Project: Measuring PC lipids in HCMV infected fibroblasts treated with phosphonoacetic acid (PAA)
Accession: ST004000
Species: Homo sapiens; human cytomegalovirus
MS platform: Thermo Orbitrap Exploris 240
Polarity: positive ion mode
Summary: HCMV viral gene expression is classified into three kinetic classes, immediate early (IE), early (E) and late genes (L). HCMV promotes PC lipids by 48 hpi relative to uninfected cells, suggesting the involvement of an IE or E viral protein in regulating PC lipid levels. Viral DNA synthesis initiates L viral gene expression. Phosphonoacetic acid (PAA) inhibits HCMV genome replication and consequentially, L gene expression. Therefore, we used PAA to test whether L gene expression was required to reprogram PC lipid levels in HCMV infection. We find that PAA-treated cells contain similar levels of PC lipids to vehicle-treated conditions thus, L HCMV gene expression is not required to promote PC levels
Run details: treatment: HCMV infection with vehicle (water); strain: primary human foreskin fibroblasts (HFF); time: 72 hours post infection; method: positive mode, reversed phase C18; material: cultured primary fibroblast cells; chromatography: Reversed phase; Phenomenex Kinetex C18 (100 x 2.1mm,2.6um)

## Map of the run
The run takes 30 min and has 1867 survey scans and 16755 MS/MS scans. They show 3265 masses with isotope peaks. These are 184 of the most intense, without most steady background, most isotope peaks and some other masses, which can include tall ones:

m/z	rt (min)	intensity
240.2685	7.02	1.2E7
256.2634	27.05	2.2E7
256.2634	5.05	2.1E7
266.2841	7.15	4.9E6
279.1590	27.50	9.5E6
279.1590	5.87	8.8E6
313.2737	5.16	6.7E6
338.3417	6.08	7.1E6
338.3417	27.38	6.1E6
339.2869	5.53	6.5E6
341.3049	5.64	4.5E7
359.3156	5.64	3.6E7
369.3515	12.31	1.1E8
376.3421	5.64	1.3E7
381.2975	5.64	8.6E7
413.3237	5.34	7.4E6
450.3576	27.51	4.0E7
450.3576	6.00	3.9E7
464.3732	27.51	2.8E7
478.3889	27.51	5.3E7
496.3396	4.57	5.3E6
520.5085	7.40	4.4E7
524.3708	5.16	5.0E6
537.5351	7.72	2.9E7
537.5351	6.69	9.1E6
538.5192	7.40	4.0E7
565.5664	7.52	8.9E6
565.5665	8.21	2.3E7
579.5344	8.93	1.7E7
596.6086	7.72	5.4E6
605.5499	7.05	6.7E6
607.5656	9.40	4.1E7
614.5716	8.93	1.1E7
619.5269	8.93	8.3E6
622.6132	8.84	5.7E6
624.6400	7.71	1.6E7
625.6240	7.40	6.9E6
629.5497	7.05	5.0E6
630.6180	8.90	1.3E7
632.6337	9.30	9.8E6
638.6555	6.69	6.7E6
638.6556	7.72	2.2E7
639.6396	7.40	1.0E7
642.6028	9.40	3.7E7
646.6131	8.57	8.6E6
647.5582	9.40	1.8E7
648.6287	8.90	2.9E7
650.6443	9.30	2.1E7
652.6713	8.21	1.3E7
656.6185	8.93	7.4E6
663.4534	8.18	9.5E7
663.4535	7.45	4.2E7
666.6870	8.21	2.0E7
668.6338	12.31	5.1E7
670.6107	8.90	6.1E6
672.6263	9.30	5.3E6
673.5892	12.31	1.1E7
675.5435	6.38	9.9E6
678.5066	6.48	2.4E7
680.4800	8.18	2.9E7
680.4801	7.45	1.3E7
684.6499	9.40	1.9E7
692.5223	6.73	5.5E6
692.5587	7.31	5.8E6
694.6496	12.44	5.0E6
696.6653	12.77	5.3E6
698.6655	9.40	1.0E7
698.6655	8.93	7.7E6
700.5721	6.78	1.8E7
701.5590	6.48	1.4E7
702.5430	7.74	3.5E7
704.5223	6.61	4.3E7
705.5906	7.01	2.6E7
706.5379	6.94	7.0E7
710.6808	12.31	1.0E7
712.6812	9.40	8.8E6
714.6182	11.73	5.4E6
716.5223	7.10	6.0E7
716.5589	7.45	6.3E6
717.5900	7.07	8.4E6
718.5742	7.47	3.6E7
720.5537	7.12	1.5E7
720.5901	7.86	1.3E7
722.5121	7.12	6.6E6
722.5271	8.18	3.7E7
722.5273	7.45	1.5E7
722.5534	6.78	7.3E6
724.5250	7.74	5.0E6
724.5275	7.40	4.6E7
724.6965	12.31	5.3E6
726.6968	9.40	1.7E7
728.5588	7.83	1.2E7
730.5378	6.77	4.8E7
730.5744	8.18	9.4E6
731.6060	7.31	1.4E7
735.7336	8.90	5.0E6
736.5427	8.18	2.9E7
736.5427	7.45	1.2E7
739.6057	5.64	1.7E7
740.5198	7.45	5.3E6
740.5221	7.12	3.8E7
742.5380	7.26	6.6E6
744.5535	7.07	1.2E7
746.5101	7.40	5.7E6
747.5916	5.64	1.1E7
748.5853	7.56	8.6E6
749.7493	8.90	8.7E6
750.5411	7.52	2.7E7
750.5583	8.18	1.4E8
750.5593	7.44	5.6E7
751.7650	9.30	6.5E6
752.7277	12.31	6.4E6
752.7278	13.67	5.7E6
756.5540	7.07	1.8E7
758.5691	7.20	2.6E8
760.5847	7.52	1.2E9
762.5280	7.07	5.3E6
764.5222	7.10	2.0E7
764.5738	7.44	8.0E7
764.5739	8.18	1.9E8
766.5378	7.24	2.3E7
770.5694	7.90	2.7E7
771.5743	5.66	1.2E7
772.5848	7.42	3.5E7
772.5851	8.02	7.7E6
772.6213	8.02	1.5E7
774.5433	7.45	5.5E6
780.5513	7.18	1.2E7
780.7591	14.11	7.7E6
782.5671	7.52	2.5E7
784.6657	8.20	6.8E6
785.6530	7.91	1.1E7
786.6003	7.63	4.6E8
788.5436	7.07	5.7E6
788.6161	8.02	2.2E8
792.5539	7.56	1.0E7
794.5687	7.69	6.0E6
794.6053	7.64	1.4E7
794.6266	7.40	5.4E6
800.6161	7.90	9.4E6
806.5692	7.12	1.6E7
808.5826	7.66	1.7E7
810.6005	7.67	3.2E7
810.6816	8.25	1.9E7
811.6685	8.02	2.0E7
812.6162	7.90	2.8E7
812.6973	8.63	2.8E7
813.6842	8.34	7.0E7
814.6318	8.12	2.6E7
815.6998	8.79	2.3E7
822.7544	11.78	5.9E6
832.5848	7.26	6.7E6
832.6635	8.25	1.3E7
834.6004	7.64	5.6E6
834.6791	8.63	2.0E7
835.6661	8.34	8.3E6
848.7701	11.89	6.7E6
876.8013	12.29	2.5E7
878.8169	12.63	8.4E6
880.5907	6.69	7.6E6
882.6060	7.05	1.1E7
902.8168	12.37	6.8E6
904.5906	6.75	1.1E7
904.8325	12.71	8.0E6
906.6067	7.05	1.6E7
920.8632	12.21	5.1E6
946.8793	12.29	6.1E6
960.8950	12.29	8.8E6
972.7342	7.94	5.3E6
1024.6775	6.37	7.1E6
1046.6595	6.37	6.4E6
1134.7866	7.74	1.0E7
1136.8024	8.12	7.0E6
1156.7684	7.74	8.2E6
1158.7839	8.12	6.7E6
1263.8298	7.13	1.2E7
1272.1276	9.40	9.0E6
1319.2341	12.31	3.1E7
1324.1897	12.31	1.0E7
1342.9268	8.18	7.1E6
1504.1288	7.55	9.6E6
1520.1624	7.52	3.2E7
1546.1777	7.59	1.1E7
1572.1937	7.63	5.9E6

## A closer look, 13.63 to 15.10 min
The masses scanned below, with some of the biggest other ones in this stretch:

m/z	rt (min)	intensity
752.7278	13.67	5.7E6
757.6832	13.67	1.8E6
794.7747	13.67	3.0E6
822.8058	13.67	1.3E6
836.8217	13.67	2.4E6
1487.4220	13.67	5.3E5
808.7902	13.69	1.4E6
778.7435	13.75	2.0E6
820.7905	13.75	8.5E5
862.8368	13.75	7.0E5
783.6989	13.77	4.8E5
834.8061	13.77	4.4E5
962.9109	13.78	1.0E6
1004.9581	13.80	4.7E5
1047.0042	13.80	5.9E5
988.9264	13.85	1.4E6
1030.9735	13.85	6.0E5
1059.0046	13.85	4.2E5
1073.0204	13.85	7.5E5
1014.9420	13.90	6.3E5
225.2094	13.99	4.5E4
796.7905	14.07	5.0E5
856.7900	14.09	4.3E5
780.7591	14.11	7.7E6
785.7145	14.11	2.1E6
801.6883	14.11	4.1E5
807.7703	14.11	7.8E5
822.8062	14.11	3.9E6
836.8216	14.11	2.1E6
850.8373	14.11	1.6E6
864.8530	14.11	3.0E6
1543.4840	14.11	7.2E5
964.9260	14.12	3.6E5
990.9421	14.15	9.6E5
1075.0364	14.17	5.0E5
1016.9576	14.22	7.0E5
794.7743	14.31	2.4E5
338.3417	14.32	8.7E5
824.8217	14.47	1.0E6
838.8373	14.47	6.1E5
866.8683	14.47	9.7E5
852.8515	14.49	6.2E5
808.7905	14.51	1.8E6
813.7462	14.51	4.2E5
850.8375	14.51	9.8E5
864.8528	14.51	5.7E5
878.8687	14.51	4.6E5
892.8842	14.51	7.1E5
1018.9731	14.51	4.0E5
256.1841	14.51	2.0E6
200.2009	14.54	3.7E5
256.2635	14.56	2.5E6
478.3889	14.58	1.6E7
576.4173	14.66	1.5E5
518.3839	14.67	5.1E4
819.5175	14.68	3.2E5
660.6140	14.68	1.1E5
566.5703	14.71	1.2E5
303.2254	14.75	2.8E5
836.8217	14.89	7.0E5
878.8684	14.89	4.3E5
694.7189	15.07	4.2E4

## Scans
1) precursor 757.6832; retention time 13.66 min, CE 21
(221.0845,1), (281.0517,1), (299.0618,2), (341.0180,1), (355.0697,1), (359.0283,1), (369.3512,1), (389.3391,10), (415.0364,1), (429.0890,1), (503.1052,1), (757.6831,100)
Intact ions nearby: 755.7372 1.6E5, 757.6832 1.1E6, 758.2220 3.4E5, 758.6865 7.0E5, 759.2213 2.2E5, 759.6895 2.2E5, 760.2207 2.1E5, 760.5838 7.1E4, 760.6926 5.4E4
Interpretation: Tentatively the lipid CE 24:1 (C51H90O2, [M+Na]+). Another ion of the same compound would help confirm this.

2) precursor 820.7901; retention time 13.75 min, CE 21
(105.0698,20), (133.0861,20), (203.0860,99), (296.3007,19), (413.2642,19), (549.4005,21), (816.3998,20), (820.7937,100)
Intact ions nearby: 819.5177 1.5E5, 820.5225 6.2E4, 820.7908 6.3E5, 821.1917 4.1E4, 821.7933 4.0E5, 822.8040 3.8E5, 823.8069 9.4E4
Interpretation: No confident match or formula.

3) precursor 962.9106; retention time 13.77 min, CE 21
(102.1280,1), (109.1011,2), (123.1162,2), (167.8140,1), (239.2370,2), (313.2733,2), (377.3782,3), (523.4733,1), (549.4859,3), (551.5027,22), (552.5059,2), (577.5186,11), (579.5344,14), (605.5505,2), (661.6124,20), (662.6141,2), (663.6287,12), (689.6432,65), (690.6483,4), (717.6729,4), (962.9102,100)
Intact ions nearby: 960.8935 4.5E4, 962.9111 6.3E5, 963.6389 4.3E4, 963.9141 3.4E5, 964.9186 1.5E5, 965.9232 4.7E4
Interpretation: Assigned ions: 689.6432 C45H85O4+, 661.6124 C43H81O4+, 579.5344 C37H71O4+, 551.5027 C35H67O4+. Lipid: TG 58:1 (C61H116O6, [M+NH4]+). Only the total of carbons and double bonds is known.

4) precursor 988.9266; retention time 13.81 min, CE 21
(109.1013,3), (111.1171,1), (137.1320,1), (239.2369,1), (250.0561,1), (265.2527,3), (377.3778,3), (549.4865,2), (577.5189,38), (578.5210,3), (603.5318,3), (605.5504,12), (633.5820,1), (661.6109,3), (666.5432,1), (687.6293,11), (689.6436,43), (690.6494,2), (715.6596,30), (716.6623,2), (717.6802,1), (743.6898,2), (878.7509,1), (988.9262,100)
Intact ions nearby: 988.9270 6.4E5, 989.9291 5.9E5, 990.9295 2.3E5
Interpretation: Assigned ions: 715.6596 C47H87O4+, 689.6436 C45H85O4+, 605.5504 C39H73O4+, 577.5189 C37H69O4+. triacylglycerol; TG 60:2; C63H118O6; [M+NH4]+. Only the total of carbons and double bonds is known.

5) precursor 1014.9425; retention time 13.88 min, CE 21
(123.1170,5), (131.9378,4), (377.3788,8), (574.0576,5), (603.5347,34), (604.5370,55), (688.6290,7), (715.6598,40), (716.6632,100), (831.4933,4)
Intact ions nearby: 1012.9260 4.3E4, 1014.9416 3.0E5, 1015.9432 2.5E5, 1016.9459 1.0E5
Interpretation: Level 3: TG 62:3 | C65H120O6 | [M+NH4]+. Sum composition; the individual chains are not resolved.

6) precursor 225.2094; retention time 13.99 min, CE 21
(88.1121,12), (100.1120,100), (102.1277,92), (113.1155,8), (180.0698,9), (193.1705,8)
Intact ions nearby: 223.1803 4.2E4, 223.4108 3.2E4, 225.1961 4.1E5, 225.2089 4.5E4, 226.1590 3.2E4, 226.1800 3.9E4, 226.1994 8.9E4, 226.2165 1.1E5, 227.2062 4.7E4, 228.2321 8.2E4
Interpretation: No confident match or formula. The spectrum may be mixed.

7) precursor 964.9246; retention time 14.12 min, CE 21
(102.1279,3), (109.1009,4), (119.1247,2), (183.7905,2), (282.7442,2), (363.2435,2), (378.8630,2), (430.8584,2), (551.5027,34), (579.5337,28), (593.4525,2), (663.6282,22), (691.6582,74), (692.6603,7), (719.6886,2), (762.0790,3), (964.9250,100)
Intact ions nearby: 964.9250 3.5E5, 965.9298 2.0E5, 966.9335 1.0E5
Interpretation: [M+NH4]+ of TG 58:0, C61H118O6 (rule-based lipid annotation). Sum composition; the individual chains are not resolved.

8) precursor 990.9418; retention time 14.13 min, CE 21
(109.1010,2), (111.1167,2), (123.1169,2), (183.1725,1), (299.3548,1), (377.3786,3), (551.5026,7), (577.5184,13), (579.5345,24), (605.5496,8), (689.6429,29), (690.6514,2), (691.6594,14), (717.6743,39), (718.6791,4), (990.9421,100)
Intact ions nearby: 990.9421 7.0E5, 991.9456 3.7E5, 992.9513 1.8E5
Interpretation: Fragments: 717.6743 C47H89O4+, 691.6594 C45H87O4+, 689.6429 C45H85O4+, 605.5496 C39H73O4+, 579.5345 C37H71O4+, 577.5184 C37H69O4+. triacylglycerol; TG 60:1; C63H120O6; [M+NH4]+. Sum composition; the individual chains are not resolved.

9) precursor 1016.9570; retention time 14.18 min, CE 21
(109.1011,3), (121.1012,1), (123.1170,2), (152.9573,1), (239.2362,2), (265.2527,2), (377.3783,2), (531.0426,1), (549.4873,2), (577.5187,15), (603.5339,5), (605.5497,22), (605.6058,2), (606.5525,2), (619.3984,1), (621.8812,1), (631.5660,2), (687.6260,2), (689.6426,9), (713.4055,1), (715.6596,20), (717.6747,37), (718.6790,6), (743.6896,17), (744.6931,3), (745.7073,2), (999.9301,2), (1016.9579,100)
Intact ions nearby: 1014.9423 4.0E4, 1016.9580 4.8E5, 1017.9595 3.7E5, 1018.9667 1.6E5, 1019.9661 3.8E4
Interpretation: Fragment formulas: 717.6747 C47H89O4+, 715.6596 C47H87O4+, 605.5497 C39H73O4+. triacylglycerol; TG 62:2; C65H122O6; [M+NH4]+.

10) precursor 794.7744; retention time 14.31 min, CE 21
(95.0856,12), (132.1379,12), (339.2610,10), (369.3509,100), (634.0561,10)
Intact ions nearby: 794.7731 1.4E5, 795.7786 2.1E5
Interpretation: Unknown.

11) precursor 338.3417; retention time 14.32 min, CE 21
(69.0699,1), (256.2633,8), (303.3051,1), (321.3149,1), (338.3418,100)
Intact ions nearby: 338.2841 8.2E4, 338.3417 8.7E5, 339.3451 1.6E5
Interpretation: Fragment formulas: 321.3149 C22H41O+, 303.3051 C22H39+, 256.2633 C16H34NO+, 69.0699 C5H9+. The ion is C22H44NO+.
Ranked candidates for C22H43NO [M+H]+: N-cyclohexylhexadecanamide, CCCCCCCCCCCCCCCC(=O)NC1CCCCC1 (26%); other (74%)

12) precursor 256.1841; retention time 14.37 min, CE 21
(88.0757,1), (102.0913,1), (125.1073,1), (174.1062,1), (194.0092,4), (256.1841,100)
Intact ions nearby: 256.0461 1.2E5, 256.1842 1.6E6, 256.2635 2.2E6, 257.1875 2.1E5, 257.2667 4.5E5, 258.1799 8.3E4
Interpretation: Unknown. The spectrum may be mixed.

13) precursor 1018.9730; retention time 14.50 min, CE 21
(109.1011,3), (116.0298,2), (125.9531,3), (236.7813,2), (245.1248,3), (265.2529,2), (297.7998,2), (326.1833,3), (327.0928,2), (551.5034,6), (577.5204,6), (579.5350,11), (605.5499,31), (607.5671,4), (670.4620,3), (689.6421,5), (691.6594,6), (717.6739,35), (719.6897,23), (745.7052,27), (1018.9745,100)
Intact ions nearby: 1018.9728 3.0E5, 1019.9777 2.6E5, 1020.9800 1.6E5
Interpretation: triacylglycerol; TG 62:1; C65H124O6; [M+NH4]+.

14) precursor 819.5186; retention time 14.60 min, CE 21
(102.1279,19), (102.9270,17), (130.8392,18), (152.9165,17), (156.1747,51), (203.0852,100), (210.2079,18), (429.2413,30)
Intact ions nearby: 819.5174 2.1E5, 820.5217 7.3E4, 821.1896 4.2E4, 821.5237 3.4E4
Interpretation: Not annotated.

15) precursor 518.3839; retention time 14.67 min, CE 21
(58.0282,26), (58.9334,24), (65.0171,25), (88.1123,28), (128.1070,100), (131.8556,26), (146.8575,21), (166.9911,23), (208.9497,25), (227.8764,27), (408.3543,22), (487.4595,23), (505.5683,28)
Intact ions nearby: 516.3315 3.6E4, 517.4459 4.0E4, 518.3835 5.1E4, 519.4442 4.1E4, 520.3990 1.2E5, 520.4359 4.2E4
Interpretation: Assigned ions: 128.1070 C7H14NO+, 88.1123 C5H14N+, 58.0282 C2H4NO+. Best ion formula, uncertain: C31H52NO5+. Some main peaks are unassigned, so the spectrum may be mixed.

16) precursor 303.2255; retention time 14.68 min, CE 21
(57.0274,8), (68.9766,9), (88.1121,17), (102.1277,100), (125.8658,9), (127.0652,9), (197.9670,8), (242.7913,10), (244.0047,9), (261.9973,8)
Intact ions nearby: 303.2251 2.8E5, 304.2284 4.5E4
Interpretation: No confident match or formula.

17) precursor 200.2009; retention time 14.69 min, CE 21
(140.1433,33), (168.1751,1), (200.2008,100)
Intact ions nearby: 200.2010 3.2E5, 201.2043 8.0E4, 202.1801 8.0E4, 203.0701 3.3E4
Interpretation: C12H26NO+; most likely C12H25NO as [M+H]+. No structure assigned.

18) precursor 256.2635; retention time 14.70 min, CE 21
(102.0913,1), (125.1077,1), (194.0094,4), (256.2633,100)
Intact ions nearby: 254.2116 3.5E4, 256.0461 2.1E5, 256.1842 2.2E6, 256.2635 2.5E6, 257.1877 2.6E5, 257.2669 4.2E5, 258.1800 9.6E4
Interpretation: The ion is C16H34NO+. May be an in-source fragment.

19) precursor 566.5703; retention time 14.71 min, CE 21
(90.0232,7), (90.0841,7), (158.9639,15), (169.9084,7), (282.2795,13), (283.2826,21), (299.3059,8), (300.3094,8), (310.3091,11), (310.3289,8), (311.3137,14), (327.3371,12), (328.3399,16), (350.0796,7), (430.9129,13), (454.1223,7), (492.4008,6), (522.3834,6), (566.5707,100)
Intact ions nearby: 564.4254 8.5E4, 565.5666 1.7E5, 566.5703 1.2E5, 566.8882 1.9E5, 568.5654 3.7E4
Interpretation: The ion is C36H73N2O2+. What was isolated is the M+1 isotope of that ion. The spectrum may be mixed.

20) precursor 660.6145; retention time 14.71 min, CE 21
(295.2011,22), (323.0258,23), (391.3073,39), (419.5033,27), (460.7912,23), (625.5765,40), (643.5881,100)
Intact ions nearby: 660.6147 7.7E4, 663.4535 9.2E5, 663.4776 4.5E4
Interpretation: Likely inorganic or metal-containing ion.

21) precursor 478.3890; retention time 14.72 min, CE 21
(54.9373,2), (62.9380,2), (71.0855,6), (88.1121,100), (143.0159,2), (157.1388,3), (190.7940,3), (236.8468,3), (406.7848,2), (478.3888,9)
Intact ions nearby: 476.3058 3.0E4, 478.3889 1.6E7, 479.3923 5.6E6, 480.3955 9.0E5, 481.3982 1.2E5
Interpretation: Best ion formula, uncertain: C29H52NO4+.

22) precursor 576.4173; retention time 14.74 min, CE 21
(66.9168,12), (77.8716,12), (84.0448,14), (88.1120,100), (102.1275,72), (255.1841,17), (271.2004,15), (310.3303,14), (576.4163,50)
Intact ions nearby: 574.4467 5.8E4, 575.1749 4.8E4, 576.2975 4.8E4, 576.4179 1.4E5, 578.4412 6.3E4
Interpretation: Unknown.

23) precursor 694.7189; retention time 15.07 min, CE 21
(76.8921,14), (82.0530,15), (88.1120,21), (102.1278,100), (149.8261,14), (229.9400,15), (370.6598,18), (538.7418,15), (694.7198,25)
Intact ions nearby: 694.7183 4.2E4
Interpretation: Not annotated.

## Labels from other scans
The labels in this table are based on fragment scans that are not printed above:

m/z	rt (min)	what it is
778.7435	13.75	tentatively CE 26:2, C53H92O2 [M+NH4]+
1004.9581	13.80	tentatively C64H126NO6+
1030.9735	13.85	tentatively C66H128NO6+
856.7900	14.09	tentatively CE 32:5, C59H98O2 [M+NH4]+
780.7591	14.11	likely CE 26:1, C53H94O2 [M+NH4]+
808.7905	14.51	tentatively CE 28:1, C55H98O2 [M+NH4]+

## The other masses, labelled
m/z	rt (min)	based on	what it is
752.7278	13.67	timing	probably [M+NH4]+ of the molecule that gives 757.6832 (tentatively CE 24:1)
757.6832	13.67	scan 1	tentatively CE 24:1, C51H90O2 [M+Na]+
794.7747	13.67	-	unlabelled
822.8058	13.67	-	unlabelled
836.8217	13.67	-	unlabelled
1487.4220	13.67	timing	probably [2M+NH4]+ of the molecule that gives 757.6832 (tentatively CE 24:1)
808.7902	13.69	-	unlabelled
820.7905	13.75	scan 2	unlabelled
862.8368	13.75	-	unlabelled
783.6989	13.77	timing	probably [M+Na]+ of the molecule that gives 778.7435 (tentatively CE 26:2)
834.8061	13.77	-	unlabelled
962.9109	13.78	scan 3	TG 58:1, C61H116O6 [M+NH4]+
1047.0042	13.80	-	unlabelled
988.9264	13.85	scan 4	TG 60:2, C63H118O6 [M+NH4]+
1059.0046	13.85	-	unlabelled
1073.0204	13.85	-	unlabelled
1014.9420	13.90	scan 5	TG 62:3, C65H120O6 [M+NH4]+
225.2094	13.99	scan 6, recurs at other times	unlabelled (perhaps background, or a peak's tail)
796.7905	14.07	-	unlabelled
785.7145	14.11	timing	probably [M+Na]+ of the molecule that gives 780.7591 (likely CE 26:1)
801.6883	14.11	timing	probably [M+K]+ of the molecule that gives 780.7591 (likely CE 26:1)
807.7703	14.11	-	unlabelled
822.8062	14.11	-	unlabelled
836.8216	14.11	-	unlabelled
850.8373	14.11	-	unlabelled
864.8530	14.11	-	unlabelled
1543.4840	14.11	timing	probably [2M+NH4]+ of the molecule that gives 780.7591 (likely CE 26:1)
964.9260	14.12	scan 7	TG 58:0, C61H118O6 [M+NH4]+
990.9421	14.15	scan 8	TG 60:1, C63H120O6 [M+NH4]+
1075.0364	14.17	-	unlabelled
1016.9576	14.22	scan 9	TG 62:2, C65H122O6 [M+NH4]+
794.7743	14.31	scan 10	unlabelled
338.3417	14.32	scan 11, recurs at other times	C22H44NO+ (perhaps background, or a peak's tail)
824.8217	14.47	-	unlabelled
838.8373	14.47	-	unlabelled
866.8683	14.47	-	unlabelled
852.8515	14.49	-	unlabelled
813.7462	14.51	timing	probably [M+Na]+ of the molecule that gives 808.7905 (tentatively CE 28:1)
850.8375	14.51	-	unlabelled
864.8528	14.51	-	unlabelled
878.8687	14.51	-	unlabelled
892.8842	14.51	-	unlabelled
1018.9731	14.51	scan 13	TG 62:1, C65H124O6 [M+NH4]+
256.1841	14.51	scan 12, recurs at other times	unlabelled (perhaps background, or a peak's tail)
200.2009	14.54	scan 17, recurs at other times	probably C12H25NO [M+H]+ (perhaps background, or a peak's tail)
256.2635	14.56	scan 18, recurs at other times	probably C16H34NO+ (perhaps background, or a peak's tail)
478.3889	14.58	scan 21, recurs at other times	tentatively C29H52NO4+ (perhaps background, or a peak's tail)
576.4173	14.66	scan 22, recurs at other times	unlabelled (perhaps background, or a peak's tail)
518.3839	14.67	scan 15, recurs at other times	tentatively C31H52NO5+ (the spectrum may be mixed) (perhaps background, or a peak's tail)
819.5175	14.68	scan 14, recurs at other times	unlabelled (perhaps background, or a peak's tail)
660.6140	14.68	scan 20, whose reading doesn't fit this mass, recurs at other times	unlabelled (perhaps background, or a peak's tail)
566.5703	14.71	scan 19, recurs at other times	perhaps an isotope peak of C36H73N2O2+ (perhaps background, or a peak's tail)
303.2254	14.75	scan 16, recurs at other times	unlabelled (perhaps background, or a peak's tail)
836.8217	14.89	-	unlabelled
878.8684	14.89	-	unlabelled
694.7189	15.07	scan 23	unlabelled

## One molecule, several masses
- At 13.67 min, 3 masses probably come from one molecule, tentatively CE 24:1 (C51H90O2): 757.6832 [M+Na]+, 752.7278 [M+NH4]+ and 1487.4220 [2M+NH4]+.
- At 13.75 min, 2 masses probably come from one molecule, tentatively CE 26:2 (C53H92O2): 778.7435 [M+NH4]+ and 783.6989 [M+Na]+.
- At 14.11 min, 4 masses probably come from one molecule, likely CE 26:1 (C53H94O2): 780.7591 [M+NH4]+, 785.7145 [M+Na]+, 801.6883 [M+K]+ and 1543.4840 [2M+NH4]+.
- At 14.51 min, 2 masses probably come from one molecule, tentatively CE 28:1 (C55H98O2): 808.7905 [M+NH4]+ and 813.7462 [M+Na]+.